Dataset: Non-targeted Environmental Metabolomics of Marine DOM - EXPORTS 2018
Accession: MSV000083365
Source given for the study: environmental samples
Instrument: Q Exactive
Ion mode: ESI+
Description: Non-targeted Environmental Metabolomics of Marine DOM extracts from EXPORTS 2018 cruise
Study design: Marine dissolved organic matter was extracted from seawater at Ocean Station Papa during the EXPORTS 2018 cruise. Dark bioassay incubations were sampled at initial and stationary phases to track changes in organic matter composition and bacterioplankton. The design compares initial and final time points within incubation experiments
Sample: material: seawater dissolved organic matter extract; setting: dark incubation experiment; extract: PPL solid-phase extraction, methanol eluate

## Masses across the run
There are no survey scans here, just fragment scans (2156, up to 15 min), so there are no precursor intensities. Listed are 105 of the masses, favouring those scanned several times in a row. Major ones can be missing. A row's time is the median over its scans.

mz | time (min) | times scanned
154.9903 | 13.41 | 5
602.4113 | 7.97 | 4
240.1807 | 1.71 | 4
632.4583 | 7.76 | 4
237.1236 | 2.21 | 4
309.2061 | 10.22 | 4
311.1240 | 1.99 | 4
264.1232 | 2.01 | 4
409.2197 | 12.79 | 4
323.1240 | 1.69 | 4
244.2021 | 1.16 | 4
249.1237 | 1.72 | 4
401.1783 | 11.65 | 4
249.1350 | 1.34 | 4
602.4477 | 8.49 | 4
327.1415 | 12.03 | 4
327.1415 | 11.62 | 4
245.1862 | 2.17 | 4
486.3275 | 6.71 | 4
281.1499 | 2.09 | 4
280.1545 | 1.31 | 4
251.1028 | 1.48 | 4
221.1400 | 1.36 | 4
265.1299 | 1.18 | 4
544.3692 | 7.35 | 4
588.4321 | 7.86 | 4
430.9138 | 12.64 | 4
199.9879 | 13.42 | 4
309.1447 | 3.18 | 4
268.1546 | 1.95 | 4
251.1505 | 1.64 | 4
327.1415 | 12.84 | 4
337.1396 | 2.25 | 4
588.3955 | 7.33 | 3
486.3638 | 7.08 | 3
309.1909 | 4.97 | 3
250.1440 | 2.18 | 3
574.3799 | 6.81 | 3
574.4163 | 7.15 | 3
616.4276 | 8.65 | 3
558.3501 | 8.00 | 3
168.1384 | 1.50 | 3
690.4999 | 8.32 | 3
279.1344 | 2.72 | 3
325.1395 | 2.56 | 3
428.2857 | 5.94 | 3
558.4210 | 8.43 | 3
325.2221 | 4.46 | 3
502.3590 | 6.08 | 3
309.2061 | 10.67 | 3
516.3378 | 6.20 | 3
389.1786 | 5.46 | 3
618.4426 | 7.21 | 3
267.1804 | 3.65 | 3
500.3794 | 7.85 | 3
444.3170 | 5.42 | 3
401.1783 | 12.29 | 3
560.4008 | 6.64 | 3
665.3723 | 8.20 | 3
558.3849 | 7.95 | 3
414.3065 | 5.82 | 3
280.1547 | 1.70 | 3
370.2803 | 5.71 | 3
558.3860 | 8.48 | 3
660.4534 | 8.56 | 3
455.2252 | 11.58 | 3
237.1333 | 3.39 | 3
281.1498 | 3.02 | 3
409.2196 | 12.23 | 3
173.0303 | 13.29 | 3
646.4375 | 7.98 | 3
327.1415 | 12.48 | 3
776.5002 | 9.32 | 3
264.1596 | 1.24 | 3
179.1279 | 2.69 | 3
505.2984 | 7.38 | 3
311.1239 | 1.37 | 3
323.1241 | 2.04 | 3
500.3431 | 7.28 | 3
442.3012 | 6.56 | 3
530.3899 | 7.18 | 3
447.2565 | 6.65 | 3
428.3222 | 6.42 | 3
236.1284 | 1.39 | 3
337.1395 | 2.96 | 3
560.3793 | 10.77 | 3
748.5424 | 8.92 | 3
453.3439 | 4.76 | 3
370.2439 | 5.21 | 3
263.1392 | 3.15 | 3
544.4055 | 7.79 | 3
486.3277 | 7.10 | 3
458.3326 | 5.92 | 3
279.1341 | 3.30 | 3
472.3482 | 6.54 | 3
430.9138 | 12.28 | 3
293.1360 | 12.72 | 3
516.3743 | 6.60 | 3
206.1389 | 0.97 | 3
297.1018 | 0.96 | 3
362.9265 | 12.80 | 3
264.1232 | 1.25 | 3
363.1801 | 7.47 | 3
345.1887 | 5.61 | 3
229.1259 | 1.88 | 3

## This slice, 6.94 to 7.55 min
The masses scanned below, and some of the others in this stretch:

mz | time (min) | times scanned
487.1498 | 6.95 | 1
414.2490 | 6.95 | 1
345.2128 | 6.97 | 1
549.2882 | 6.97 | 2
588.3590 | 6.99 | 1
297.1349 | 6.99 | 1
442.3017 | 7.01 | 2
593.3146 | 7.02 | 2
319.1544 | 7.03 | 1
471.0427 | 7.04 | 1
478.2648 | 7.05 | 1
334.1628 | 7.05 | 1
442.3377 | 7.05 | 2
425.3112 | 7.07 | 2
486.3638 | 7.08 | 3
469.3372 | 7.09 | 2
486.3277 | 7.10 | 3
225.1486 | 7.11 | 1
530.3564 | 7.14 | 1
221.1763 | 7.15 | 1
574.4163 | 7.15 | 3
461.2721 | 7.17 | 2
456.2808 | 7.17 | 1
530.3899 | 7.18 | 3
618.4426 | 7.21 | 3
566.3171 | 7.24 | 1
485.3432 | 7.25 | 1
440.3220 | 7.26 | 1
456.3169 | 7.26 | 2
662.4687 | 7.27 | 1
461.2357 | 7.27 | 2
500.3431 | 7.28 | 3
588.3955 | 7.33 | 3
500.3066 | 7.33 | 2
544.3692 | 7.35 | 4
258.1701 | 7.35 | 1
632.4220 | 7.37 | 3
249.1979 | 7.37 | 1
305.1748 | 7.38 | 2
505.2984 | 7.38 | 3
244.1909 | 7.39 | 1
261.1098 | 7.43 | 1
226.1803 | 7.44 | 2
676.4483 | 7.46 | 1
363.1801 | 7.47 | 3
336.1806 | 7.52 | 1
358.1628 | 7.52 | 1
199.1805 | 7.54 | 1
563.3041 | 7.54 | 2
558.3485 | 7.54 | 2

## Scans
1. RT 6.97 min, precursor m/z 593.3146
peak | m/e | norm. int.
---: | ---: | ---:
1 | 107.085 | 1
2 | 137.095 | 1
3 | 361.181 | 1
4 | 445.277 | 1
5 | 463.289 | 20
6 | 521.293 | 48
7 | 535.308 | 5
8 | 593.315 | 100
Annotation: C26H50NaO13+; most likely C26H50O13 as [M+Na]+. No structure assigned. Another ion of the same compound would help confirm this. (p = 0.92).
Fragment ions:
  463.289 = C21H44NaO9+
  521.293 = C23H46NaO11+ (loss of C3H4O2)
  535.308 = C24H48NaO11+ (loss of C2H2O2)
  593.315 = C26H50NaO13+ (precursor)

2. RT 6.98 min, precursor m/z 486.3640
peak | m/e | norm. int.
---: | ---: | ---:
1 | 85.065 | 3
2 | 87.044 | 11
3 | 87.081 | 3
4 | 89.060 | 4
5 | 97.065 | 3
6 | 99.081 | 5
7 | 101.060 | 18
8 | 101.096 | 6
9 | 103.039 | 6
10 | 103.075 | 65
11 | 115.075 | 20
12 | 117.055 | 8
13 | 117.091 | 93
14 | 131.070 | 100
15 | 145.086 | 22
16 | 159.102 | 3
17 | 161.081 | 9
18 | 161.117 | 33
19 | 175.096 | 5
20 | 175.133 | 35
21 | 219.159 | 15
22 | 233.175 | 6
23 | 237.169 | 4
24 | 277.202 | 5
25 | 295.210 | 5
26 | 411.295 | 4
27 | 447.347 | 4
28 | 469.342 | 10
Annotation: C23H52NO9+; most likely C23H48O9 as [M+NH4]+. No structure assigned. (p = 0.96).
Fragment ions:
  87.044 = C4H7O2+
  99.081 = C6H11O+
  101.060 = C5H9O2+
  101.096 = C6H13O+
  103.039 = C4H7O3+
  103.075 = C5H11O2+
  115.075 = C6H11O2+
  117.055 = C5H9O3+
  117.091 = C6H13O2+
  131.070 = C6H11O3+
  145.086 = C7H13O3+
  161.081 = C7H13O4+
  161.117 = C8H17O3+
  175.096 = C8H15O4+
  175.133 = C9H19O3+
  219.159 = C11H23O4+
  233.175 = C12H25O4+

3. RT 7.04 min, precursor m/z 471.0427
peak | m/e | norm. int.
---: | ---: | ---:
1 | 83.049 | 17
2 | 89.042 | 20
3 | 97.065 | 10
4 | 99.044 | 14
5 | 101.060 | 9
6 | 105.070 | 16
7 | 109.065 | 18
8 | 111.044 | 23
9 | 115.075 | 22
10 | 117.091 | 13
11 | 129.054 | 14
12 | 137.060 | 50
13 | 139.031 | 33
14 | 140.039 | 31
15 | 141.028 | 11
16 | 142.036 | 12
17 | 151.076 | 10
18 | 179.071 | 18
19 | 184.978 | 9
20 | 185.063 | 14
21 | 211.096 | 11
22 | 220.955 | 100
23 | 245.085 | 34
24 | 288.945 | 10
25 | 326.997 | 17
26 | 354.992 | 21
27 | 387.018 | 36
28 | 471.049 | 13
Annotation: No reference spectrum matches. No confident formula. By mass alone: 151.076 C9H11O2+, 129.054 C6H9O3+, 117.091 C6H13O2+, 115.075 C6H11O2+, 111.044 C6H7O2+, 109.065 C7H9O+, 105.070 C8H9+, 101.060 C5H9O2+, 99.044 C5H7O2+, 97.065 C6H9O+, 83.049 C5H7O+.

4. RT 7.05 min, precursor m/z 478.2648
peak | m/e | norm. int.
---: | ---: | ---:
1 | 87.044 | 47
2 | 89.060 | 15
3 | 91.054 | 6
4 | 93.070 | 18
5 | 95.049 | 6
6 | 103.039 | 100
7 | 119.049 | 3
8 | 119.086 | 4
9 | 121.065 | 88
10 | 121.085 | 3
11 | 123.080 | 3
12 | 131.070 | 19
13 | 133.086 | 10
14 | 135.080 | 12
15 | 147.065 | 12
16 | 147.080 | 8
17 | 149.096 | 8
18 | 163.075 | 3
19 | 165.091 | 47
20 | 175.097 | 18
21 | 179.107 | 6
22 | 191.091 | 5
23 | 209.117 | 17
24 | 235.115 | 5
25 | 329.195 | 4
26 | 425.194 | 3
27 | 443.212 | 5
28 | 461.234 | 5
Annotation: [M+NH4]+ of C22H36O10; best candidate, uncertain: O=C(O)COCCOCCOCCOCCOCCOCCOCCOc1ccccc1. (p = 0.53).
Fragment ions:
  87.044 = C4H7O2+
  89.060 = C4H9O2+
  91.054 = C7H7+
  93.070 = C7H9+
  95.049 = C6H7O+
  103.039 = C4H7O3+
  119.086 = C9H11+
  121.065 = C8H9O+
  131.070 = C6H11O3+
  133.086 = C6H13O3+
  135.080 = C9H11O+
  147.065 = C6H11O4+
  147.080 = C10H11O+
  149.096 = C10H13O+
  165.091 = C10H13O2+
  175.097 = C8H15O4+
  179.107 = C11H15O2+
  191.091 = C8H15O5+
  209.117 = C12H17O3+
Structure candidates for C22H36O10 [M+NH4]+, most likely first:
  O=C(O)COCCOCCOCCOCCOCCOCCOCCOc1ccccc1, p=53%
  something else, p=47%

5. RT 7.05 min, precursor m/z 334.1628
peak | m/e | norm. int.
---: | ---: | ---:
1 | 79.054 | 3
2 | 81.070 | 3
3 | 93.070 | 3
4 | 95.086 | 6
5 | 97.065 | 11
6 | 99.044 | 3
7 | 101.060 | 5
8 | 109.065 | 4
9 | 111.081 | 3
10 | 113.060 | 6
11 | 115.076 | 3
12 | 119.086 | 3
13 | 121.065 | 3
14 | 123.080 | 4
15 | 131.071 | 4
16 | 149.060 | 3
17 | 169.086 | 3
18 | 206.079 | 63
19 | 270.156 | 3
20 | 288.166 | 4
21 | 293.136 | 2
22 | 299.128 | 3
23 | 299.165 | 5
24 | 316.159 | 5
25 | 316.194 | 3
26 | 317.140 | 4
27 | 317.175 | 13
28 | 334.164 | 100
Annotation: Best ion formula, uncertain: C16H25NNaO5+. Another ion of the same compound would help confirm this. (p = 0.87).
Fragment ions:
  79.054 = C6H7+
  81.070 = C6H9+
  93.070 = C7H9+
  95.086 = C7H11+
  97.065 = C6H9O+
  99.044 = C5H7O2+
  101.060 = C5H9O2+
  109.065 = C7H9O+
  111.081 = C7H11O+
  113.060 = C6H9O2+
  115.076 = C6H11O2+
  121.065 = C8H9O+
  123.080 = C8H11O+
  131.071 = C6H11O3+
  149.060 = C9H9O2+
  169.086 = C9H13O3+
  206.079 = C9H13NNaO3+
  334.164 = C16H25NNaO5+ (precursor)

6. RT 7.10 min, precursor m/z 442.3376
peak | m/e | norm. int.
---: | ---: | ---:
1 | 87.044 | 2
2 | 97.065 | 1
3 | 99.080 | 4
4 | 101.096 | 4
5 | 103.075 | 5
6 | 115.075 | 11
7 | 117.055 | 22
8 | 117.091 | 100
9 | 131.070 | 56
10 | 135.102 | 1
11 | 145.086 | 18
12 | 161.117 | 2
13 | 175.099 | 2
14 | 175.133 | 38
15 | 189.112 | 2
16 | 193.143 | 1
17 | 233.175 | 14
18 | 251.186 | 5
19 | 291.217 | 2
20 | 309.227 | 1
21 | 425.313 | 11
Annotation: [M+NH4]+ of C21H44O8; a weak lead is PPG (7), CC(O)COC(C)COC(C)COC(C)COC(C)COC(C)COC(C)CO or something close to it. (p = 0.67).
Fragment ions:
  99.080 = C6H11O+
  101.096 = C6H13O+
  103.075 = C5H11O2+
  115.075 = C6H11O2+
  117.055 = C5H9O3+
  117.091 = C6H13O2+
  131.070 = C6H11O3+
  145.086 = C7H13O3+
  175.133 = C9H19O3+
  233.175 = C12H25O4+
  251.186 = C12H27O5+
Structure candidates for C21H44O8 [M+NH4]+, most likely first:
  PPG (7), CC(O)COC(C)COC(C)COC(C)COC(C)COC(C)COC(C)CO, p=41%
  OCCCOCCCOCCCOCCCOCCCOCCCOCCCO, p=16%
  something else, p=43%

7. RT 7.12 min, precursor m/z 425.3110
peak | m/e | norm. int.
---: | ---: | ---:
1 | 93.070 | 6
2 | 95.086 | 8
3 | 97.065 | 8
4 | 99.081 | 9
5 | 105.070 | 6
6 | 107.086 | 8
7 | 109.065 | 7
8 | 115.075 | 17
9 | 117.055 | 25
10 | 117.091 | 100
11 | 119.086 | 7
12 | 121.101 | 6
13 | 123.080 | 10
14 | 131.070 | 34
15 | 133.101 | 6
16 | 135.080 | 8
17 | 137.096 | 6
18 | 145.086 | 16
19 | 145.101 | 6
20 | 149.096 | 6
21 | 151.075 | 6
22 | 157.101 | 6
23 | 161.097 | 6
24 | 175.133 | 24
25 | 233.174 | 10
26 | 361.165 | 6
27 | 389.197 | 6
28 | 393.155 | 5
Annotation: Comes out with scan 6, and the two masses fit one molecule, C21H44O8, as [M+NH4]+ there and [M+H]+ here. [M+H]+ of C21H44O8; probably PPG (7), CC(O)COC(C)COC(C)COC(C)COC(C)COC(C)COC(C)CO or a near isomer. (p = 0.78).
Fragment ions:
  93.070 = C7H9+
  95.086 = C7H11+
  97.065 = C6H9O+
  99.081 = C6H11O+
  105.070 = C8H9+
  107.086 = C8H11+
  109.065 = C7H9O+
  115.075 = C6H11O2+
  117.055 = C5H9O3+
  117.091 = C6H13O2+
  119.086 = C9H11+
  121.101 = C9H13+
  123.080 = C8H11O+
  131.070 = C6H11O3+
  133.101 = C10H13+
  135.080 = C9H11O+
  137.096 = C9H13O+
  145.086 = C7H13O3+
  145.101 = C11H13+
  149.096 = C10H13O+
  151.075 = C9H11O2+
  157.101 = C12H13+
  161.097 = C11H13O+
  175.133 = C9H19O3+
  233.174 = C12H25O4+
Structure candidates for C21H44O8 [M+H]+, most likely first:
  PPG (7), CC(O)COC(C)COC(C)COC(C)COC(C)COC(C)COC(C)CO, p=28%
  CC(O)COCC(C)OCC(C)OCC(C)OCC(C)OCC(C)OCC(C)O, p=5%
  OCCCOCCCOCCCOCCCOCCCOCCCOCCCO, p=4%
  something else, p=63%

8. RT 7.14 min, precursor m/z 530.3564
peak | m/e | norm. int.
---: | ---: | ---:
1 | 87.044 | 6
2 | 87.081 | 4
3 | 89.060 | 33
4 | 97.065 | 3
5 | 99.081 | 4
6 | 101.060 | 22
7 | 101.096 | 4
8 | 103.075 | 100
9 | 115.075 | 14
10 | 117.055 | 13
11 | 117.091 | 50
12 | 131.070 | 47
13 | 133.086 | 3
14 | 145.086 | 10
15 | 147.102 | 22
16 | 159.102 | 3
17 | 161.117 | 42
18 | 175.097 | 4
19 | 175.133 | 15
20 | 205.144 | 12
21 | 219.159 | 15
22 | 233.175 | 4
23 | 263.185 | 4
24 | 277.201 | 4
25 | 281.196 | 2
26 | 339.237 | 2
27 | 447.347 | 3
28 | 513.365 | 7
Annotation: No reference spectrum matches. Candidate ion formulas, none certain: C28H49N3NaO5+, score 0.08. By mass alone: 161.117 C8H17O3+, 147.102 C7H15O3+, 145.086 C7H13O3+, 131.070 C6H11O3+, 117.091 C6H13O2+, 117.055 C5H9O3+, 115.075 C6H11O2+, 103.075 C5H11O2+, 101.060 C5H9O2+, 89.060 C4H9O2+, 87.044 C4H7O2+. Commonly read as 89.060 (polyethylene glycol unit), though other structures fit.

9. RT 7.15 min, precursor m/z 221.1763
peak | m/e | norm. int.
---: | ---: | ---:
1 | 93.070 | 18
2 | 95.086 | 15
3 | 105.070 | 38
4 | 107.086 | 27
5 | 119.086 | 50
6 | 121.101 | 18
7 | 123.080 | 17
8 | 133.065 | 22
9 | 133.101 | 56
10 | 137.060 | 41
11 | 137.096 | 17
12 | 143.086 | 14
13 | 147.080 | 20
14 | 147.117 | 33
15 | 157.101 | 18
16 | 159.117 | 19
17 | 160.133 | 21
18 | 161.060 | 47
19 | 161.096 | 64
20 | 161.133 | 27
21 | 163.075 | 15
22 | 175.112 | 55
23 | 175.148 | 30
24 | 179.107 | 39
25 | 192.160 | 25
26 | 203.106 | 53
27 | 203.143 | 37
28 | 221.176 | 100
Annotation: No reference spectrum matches. No confident formula. By mass alone: 161.133 C12H17+, 147.117 C11H15+.

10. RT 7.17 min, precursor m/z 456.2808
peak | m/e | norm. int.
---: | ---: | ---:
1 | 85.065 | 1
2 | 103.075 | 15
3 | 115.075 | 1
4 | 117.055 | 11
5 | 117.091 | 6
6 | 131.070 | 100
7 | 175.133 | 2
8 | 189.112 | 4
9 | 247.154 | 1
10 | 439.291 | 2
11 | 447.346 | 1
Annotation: C20H42NO10+; most likely C20H38O10 as [M+NH4]+. No structure assigned. (p = 0.74).
Fragment ions:
  103.075 = C5H11O2+
  117.055 = C5H9O3+
  117.091 = C6H13O2+
  131.070 = C6H11O3+
  189.112 = C9H17O4+

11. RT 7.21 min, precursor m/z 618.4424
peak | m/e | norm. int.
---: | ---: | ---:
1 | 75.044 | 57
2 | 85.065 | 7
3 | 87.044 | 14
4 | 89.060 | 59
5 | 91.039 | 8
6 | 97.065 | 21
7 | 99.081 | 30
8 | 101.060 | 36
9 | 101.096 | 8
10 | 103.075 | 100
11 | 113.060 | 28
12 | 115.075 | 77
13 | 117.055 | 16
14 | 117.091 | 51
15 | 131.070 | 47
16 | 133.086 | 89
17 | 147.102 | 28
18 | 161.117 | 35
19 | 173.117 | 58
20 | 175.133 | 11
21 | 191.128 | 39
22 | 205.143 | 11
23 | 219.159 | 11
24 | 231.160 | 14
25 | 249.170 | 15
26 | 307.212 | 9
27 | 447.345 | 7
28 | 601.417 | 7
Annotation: C29H64NO12+; most likely C29H60O12 as [M+NH4]+. No structure assigned. (p = 0.80).
Fragment ions:
  75.044 = C3H7O2+
  85.065 = C5H9O+
  87.044 = C4H7O2+
  89.060 = C4H9O2+
  91.039 = C3H7O3+
  97.065 = C6H9O+
  99.081 = C6H11O+
  101.060 = C5H9O2+
  101.096 = C6H13O+
  103.075 = C5H11O2+
  113.060 = C6H9O2+
  115.075 = C6H11O2+
  117.055 = C5H9O3+
  117.091 = C6H13O2+
  131.070 = C6H11O3+
  133.086 = C6H13O3+
  147.102 = C7H15O3+
  161.117 = C8H17O3+
  173.117 = C9H17O3+
  175.133 = C9H19O3+
  191.128 = C9H19O4+
  205.143 = C10H21O4+
  219.159 = C11H23O4+
  231.160 = C12H23O4+
  249.170 = C12H25O5+
  307.212 = C15H31O6+
  601.417 = C29H61O12+ (loss of NH3)

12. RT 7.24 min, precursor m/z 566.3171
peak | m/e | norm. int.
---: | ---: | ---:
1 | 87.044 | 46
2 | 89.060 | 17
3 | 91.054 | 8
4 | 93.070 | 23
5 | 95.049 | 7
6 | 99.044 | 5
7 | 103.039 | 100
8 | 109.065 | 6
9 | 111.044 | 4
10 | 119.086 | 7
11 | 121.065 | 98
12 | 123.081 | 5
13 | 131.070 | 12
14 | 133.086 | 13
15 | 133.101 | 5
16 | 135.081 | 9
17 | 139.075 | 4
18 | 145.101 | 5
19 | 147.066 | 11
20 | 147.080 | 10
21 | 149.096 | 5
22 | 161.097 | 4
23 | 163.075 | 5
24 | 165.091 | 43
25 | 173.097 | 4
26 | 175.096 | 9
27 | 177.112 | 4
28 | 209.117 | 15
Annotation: [M+NH4]+ of C26H44O12; best candidate, uncertain: O=C(O)COCCOCCOCCOCCOCCOCCOCCOCCOCCOc1ccccc1. (p = 0.55).
Fragment ions:
  87.044 = C4H7O2+
  89.060 = C4H9O2+
  91.054 = C7H7+
  93.070 = C7H9+
  95.049 = C6H7O+
  99.044 = C5H7O2+
  103.039 = C4H7O3+
  109.065 = C7H9O+
  111.044 = C6H7O2+
  119.086 = C9H11+
  121.065 = C8H9O+
  123.081 = C8H11O+
  131.070 = C6H11O3+
  133.086 = C6H13O3+
  133.101 = C10H13+
  135.081 = C9H11O+
  139.075 = C8H11O2+
  145.101 = C11H13+
  147.066 = C6H11O4+
  147.080 = C10H11O+
  149.096 = C10H13O+
  161.097 = C11H13O+
  163.075 = C10H11O2+
  165.091 = C10H13O2+
  173.097 = C12H13O+
  175.096 = C8H15O4+
  177.112 = C8H17O4+
  209.117 = C12H17O3+
Structure candidates for C26H44O12 [M+NH4]+, most likely first:
  O=C(O)COCCOCCOCCOCCOCCOCCOCCOCCOCCOc1ccccc1, p=55%
  something else, p=45%

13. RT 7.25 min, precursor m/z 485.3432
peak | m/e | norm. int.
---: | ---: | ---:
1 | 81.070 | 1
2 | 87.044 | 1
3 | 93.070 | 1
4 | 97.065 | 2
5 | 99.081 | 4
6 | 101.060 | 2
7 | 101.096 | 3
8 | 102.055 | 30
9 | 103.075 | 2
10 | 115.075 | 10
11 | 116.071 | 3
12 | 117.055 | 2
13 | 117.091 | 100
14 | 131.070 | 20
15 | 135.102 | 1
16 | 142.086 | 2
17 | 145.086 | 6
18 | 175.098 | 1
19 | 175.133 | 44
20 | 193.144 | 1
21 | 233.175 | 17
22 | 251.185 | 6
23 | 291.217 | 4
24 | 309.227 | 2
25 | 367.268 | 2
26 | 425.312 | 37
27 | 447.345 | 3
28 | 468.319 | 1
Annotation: Best ion formula, uncertain: C22H49N2O9+. (p = 0.53).
Fragment ions:
  102.055 = C4H8NO2+
  115.075 = C6H11O2+
  117.091 = C6H13O2+
  131.070 = C6H11O3+
  145.086 = C7H13O3+
  175.133 = C9H19O3+
  233.175 = C12H25O4+
  251.185 = C12H27O5+
  425.312 = C21H45O8+ (loss of CH4N2O)

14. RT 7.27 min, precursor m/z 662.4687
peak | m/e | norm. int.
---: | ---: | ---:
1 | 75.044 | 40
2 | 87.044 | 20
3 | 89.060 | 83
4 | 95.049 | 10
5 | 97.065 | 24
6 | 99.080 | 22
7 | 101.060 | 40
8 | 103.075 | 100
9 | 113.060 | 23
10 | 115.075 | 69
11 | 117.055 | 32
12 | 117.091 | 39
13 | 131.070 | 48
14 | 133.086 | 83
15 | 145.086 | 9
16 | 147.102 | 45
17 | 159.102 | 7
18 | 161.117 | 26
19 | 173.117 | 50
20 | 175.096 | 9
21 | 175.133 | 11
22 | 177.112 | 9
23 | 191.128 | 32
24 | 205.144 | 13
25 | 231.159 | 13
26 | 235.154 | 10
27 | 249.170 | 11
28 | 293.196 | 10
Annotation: C31H68NO13+; most likely C31H64O13 as [M+NH4]+. No structure assigned. (p = 0.80). Likely class: Organooxygen compounds.
Fragment ions:
  75.044 = C3H7O2+
  87.044 = C4H7O2+
  89.060 = C4H9O2+
  95.049 = C6H7O+
  97.065 = C6H9O+
  99.080 = C6H11O+
  101.060 = C5H9O2+
  103.075 = C5H11O2+
  113.060 = C6H9O2+
  115.075 = C6H11O2+
  117.055 = C5H9O3+
  117.091 = C6H13O2+
  131.070 = C6H11O3+
  133.086 = C6H13O3+
  145.086 = C7H13O3+
  147.102 = C7H15O3+
  159.102 = C8H15O3+
  161.117 = C8H17O3+
  173.117 = C9H17O3+
  175.096 = C8H15O4+
  175.133 = C9H19O3+
  177.112 = C8H17O4+
  191.128 = C9H19O4+
  205.144 = C10H21O4+
  231.159 = C12H23O4+
  235.154 = C11H23O5+
  249.170 = C12H25O5+
  293.196 = C14H29O6+

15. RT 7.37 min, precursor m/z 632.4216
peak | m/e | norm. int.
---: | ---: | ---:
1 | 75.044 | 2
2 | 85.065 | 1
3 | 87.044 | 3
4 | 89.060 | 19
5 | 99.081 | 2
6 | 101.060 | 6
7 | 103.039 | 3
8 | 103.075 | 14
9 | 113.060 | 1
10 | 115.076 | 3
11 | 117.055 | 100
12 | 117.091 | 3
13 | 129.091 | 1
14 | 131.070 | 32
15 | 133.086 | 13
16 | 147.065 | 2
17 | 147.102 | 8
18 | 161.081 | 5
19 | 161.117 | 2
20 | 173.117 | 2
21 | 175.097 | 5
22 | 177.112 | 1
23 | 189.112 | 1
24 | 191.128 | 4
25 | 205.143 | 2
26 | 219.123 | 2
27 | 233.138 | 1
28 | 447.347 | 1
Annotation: [M+NH4]+ of C29H58O13; a weak lead is CCCCCCOCCOCCOCCOCCOCCOCCOCCOCCOCCOCCOCC(=O)OC or something close to it. (p = 0.50). Likely class: Carboxylic acids and derivatives.
Fragment ions:
  89.060 = C4H9O2+
  101.060 = C5H9O2+
  103.075 = C5H11O2+
  117.055 = C5H9O3+
  131.070 = C6H11O3+
  133.086 = C6H13O3+
  147.102 = C7H15O3+
  161.081 = C7H13O4+
  175.097 = C8H15O4+
Structure candidates for C29H58O13 [M+NH4]+, most likely first:
  CCCCCCOCCOCCOCCOCCOCCOCCOCCOCCOCCOCCOCC(=O)OC, p=39%
  CCCCCCOCCOCCOCCOCCOCCOCCOCCOCCOCCOCCOCCC(=O)O, p=4%
  something else, p=57%

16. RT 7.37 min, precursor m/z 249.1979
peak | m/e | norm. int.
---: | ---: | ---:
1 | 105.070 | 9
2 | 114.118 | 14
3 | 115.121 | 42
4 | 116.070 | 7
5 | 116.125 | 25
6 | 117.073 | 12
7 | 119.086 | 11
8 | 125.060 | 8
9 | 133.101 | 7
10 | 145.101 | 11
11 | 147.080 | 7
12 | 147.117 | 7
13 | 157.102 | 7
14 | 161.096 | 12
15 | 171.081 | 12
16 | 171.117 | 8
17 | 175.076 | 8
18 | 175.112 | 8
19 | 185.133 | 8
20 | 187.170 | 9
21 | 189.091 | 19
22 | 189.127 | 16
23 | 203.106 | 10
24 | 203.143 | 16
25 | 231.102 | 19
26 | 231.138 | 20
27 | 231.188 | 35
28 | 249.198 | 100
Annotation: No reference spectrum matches. No confident formula. Losses from the precursor: H2O to 231.188. By mass alone: 147.117 C11H15+, 145.101 C11H13+, 133.101 C10H13+, 119.086 C9H11+, 105.070 C8H9+.

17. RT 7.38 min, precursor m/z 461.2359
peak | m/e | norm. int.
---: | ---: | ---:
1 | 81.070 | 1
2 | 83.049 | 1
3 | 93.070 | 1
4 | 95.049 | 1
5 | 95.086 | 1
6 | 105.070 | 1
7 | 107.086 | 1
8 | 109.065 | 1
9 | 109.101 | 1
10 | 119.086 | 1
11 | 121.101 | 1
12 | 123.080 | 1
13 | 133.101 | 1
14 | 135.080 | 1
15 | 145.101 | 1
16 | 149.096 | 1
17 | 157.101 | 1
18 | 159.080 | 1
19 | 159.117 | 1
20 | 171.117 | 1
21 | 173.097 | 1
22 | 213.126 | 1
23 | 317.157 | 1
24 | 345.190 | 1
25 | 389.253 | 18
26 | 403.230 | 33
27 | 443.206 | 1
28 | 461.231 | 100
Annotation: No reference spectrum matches. Candidate ion formulas, none certain: C26H37O5S+, score 0.37.

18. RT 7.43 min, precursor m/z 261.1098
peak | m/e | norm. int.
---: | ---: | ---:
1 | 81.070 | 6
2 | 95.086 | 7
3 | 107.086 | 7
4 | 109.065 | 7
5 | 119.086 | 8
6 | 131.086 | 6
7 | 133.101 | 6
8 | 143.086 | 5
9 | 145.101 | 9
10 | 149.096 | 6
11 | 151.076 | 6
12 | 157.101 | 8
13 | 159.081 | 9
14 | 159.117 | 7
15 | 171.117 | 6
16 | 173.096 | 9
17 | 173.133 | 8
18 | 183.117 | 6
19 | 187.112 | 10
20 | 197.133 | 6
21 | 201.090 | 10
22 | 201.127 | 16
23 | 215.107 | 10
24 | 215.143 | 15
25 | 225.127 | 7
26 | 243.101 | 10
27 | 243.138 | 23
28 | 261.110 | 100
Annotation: C13H18NaO4+; most likely C13H18O4 as [M+Na]+. No structure assigned. (p = 0.89).
Fragment ions:
  81.070 = C6H9+
  95.086 = C7H11+
  107.086 = C8H11+
  109.065 = C7H9O+
  119.086 = C9H11+
  131.086 = C10H11+
  133.101 = C10H13+
  143.086 = C11H11+
  145.101 = C11H13+
  149.096 = C10H13O+
  151.076 = C9H11O2+
  157.101 = C12H13+
  159.081 = C11H11O+
  159.117 = C12H15+
  173.096 = C12H13O+
  187.112 = C13H15O+
  201.090 = C13H13O2+
  261.110 = C13H18NaO4+ (precursor)

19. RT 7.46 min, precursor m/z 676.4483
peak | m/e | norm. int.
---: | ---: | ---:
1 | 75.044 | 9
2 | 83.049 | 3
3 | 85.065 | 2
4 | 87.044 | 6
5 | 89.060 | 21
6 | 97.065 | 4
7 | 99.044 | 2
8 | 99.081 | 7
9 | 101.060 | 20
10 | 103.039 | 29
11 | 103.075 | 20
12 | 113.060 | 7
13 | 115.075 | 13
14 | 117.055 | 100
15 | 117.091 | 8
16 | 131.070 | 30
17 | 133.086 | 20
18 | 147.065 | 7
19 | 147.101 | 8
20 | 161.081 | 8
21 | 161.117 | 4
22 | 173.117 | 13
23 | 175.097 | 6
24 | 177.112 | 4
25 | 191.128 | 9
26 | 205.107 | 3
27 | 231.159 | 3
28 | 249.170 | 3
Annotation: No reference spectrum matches. Candidate ion formulas, none certain: C31H66NO14+, score 0.33. By mass alone: 173.117 C9H17O3+, 161.081 C7H13O4+, 147.101 C7H15O3+, 133.086 C6H13O3+, 131.070 C6H11O3+, 117.091 C6H13O2+, 117.055 C5H9O3+, 115.075 C6H11O2+, 113.060 C6H9O2+, 103.075 C5H11O2+, 103.039 C4H7O3+, 101.060 C5H9O2+, 99.081 C6H11O+, 89.060 C4H9O2+, 87.044 C4H7O2+, 75.044 C3H7O2+. Commonly read as 133.086 (polyethylene glycol unit), 89.060 (polyethylene glycol unit), though other structures fit.

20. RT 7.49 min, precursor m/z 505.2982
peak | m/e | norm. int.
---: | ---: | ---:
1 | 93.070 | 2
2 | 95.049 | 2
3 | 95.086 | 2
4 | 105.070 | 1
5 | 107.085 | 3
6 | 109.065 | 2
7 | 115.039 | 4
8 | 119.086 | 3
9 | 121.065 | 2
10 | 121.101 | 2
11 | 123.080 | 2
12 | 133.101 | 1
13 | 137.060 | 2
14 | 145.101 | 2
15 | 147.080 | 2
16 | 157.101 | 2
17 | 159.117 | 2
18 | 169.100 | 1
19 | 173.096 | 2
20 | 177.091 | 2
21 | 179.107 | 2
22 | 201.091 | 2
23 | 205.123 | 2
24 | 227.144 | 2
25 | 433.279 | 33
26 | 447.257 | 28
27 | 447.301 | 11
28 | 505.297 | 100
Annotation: Best ion formula, uncertain: C23H46NaO10+. Another ion of the same compound would help confirm this. (p = 0.69).
Fragment ions:
  93.070 = C7H9+
  95.049 = C6H7O+
  95.086 = C7H11+
  105.070 = C8H9+
  107.085 = C8H11+
  109.065 = C7H9O+
  115.039 = C5H7O3+
  119.086 = C9H11+
  121.065 = C8H9O+
  121.101 = C9H13+
  123.080 = C8H11O+
  133.101 = C10H13+
  137.060 = C8H9O2+
  145.101 = C11H13+
  147.080 = C10H11O+
  157.101 = C12H13+
  159.117 = C12H15+
  173.096 = C12H13O+
  177.091 = C11H13O2+
  179.107 = C11H15O2+
  201.091 = C13H13O2+
  205.123 = C13H17O2+
  227.144 = C16H19O+
  433.279 = C22H41O8+
  447.257 = C20H40NaO9+ (loss of C3H6O)
  505.297 = C23H46NaO10+ (precursor)

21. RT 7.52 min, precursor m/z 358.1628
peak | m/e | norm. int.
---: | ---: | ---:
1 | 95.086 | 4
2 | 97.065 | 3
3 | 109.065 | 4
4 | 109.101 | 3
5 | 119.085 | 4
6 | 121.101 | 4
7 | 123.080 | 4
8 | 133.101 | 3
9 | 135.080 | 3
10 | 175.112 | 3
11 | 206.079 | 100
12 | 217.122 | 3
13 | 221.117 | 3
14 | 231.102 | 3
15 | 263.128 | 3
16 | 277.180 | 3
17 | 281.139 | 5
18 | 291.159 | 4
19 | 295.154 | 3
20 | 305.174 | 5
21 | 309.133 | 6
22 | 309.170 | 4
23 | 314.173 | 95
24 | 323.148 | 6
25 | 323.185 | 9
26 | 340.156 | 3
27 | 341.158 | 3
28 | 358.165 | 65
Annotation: C18H25NNaO5+; most likely C18H25NO5 as [M+Na]+. No structure assigned. (p = 0.87).
Fragment ions:
  121.101 = C9H13+
  123.080 = C8H11O+
  206.079 = C9H13NNaO3+
  281.139 = C15H21O5+ (loss of C3H4NNa)
  314.173 = C17H25NNaO3+ (loss of CO2)
  358.165 = C18H25NNaO5+ (precursor)

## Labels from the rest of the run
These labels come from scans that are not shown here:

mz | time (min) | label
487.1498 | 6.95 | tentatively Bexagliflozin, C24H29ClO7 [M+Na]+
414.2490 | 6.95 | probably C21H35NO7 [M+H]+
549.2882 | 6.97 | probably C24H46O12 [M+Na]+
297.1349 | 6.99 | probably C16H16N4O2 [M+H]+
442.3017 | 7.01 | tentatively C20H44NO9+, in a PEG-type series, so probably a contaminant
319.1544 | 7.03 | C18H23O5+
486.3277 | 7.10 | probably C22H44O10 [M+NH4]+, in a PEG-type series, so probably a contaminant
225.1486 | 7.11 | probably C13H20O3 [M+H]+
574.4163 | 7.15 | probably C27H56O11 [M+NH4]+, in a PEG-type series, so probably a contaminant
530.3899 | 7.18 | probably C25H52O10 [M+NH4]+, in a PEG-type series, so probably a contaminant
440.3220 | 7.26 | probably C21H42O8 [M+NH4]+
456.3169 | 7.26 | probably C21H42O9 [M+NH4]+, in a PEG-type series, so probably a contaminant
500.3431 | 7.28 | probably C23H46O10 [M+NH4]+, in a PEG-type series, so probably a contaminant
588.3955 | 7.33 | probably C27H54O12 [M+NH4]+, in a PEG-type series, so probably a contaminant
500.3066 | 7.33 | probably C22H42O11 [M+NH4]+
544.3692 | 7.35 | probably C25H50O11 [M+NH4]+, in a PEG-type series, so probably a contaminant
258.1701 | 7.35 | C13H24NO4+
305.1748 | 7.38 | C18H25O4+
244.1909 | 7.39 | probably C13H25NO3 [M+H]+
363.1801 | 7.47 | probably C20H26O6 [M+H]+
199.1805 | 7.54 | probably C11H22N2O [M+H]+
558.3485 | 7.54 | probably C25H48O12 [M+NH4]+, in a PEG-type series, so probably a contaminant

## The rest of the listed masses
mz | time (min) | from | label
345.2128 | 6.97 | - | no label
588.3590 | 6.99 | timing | probably [M+NH4]+ of the molecule that gives 593.3146 (C26H50O13)
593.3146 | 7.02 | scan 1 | probably C26H50O13 [M+Na]+
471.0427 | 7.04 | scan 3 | no label
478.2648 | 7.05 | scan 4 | tentatively O=C(O)COCCOCCOCCOCCOCCOCCOCCOc1ccccc1, C22H36O10 [M+NH4]+, usually a lab contaminant
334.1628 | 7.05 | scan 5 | tentatively C16H25NNaO5+
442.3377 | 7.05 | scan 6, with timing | probably [M+NH4]+ of the molecule that gives 425.3112 (likely PPG (7) or an isomer), usually a lab contaminant
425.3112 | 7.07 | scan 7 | likely PPG (7) or an isomer, C21H44O8 [M+H]+, usually a lab contaminant
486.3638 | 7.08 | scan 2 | probably C23H48O9 [M+NH4]+, in a PEG-type series, so probably a contaminant
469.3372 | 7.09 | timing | probably [M+H]+ of the molecule that gives 486.3638 (C23H48O9), in a PEG-type series, so probably a contaminant
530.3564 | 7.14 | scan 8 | no label
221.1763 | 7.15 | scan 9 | no label
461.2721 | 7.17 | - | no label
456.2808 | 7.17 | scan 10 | probably C20H38O10 [M+NH4]+
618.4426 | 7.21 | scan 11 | probably C29H60O12 [M+NH4]+, in a PEG-type series, so probably a contaminant
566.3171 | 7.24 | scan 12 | tentatively O=C(O)COCCOCCOCCOCCOCCOCCOCCOCCOCCOc1ccccc1, C26H44O12 [M+NH4]+, usually a lab contaminant
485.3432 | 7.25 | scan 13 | tentatively C22H49N2O9+
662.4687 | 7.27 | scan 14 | probably C31H64O13 [M+NH4]+, in a PEG-type series, so probably a contaminant
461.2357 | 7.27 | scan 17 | no label
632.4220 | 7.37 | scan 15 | tentatively CCCCCCOCCOCCOCCOCCOCCOCCOCCOCCOCCOCCOCC(=O)OC or an isomer, C29H58O13 [M+NH4]+, usually a lab contaminant
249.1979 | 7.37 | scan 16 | no label
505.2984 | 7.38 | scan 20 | tentatively C23H46NaO10+
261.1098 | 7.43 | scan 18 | probably C13H18O4 [M+Na]+
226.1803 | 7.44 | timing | probably [M+H-H2O]+ of the molecule that gives 244.1909 (C13H25NO3)
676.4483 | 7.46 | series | probably an ethoxylated polymer, in a series 44.026 Da apart in neutral mass
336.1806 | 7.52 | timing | probably [M+H]+ of the molecule that gives 358.1628 (C18H25NO5)
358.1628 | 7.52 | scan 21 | probably C18H25NO5 [M+Na]+
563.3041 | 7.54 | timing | probably [M+Na]+ of the molecule that gives 558.3485 (C25H48O12), in a PEG-type series, so probably a contaminant

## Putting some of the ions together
- At 7.02 min, 2 masses probably come from one molecule, C26H50O13: 593.3146 [M+Na]+ and 588.3590 [M+NH4]+.
- At 7.07 min, 2 masses probably come from one molecule, likely PPG (7) or an isomer (C21H44O8), usually a lab contaminant: 425.3112 [M+H]+ and 442.3377 [M+NH4]+.
- At 7.08 min, 2 masses probably come from one molecule, C23H48O9, in a PEG-type series, so probably a contaminant: 486.3638 [M+NH4]+ and 469.3372 [M+H]+.
- At 7.39 min, 2 masses probably come from one molecule, C13H25NO3: 244.1909 [M+H]+ and 226.1803 [M+H-H2O]+.
- At 7.52 min, 2 masses probably come from one molecule, C18H25NO5: 358.1628 [M+Na]+ and 336.1806 [M+H]+.
- At 7.54 min, 2 masses probably come from one molecule, C25H48O12, in a PEG-type series, so probably a contaminant: 558.3485 [M+NH4]+ and 563.3041 [M+Na]+.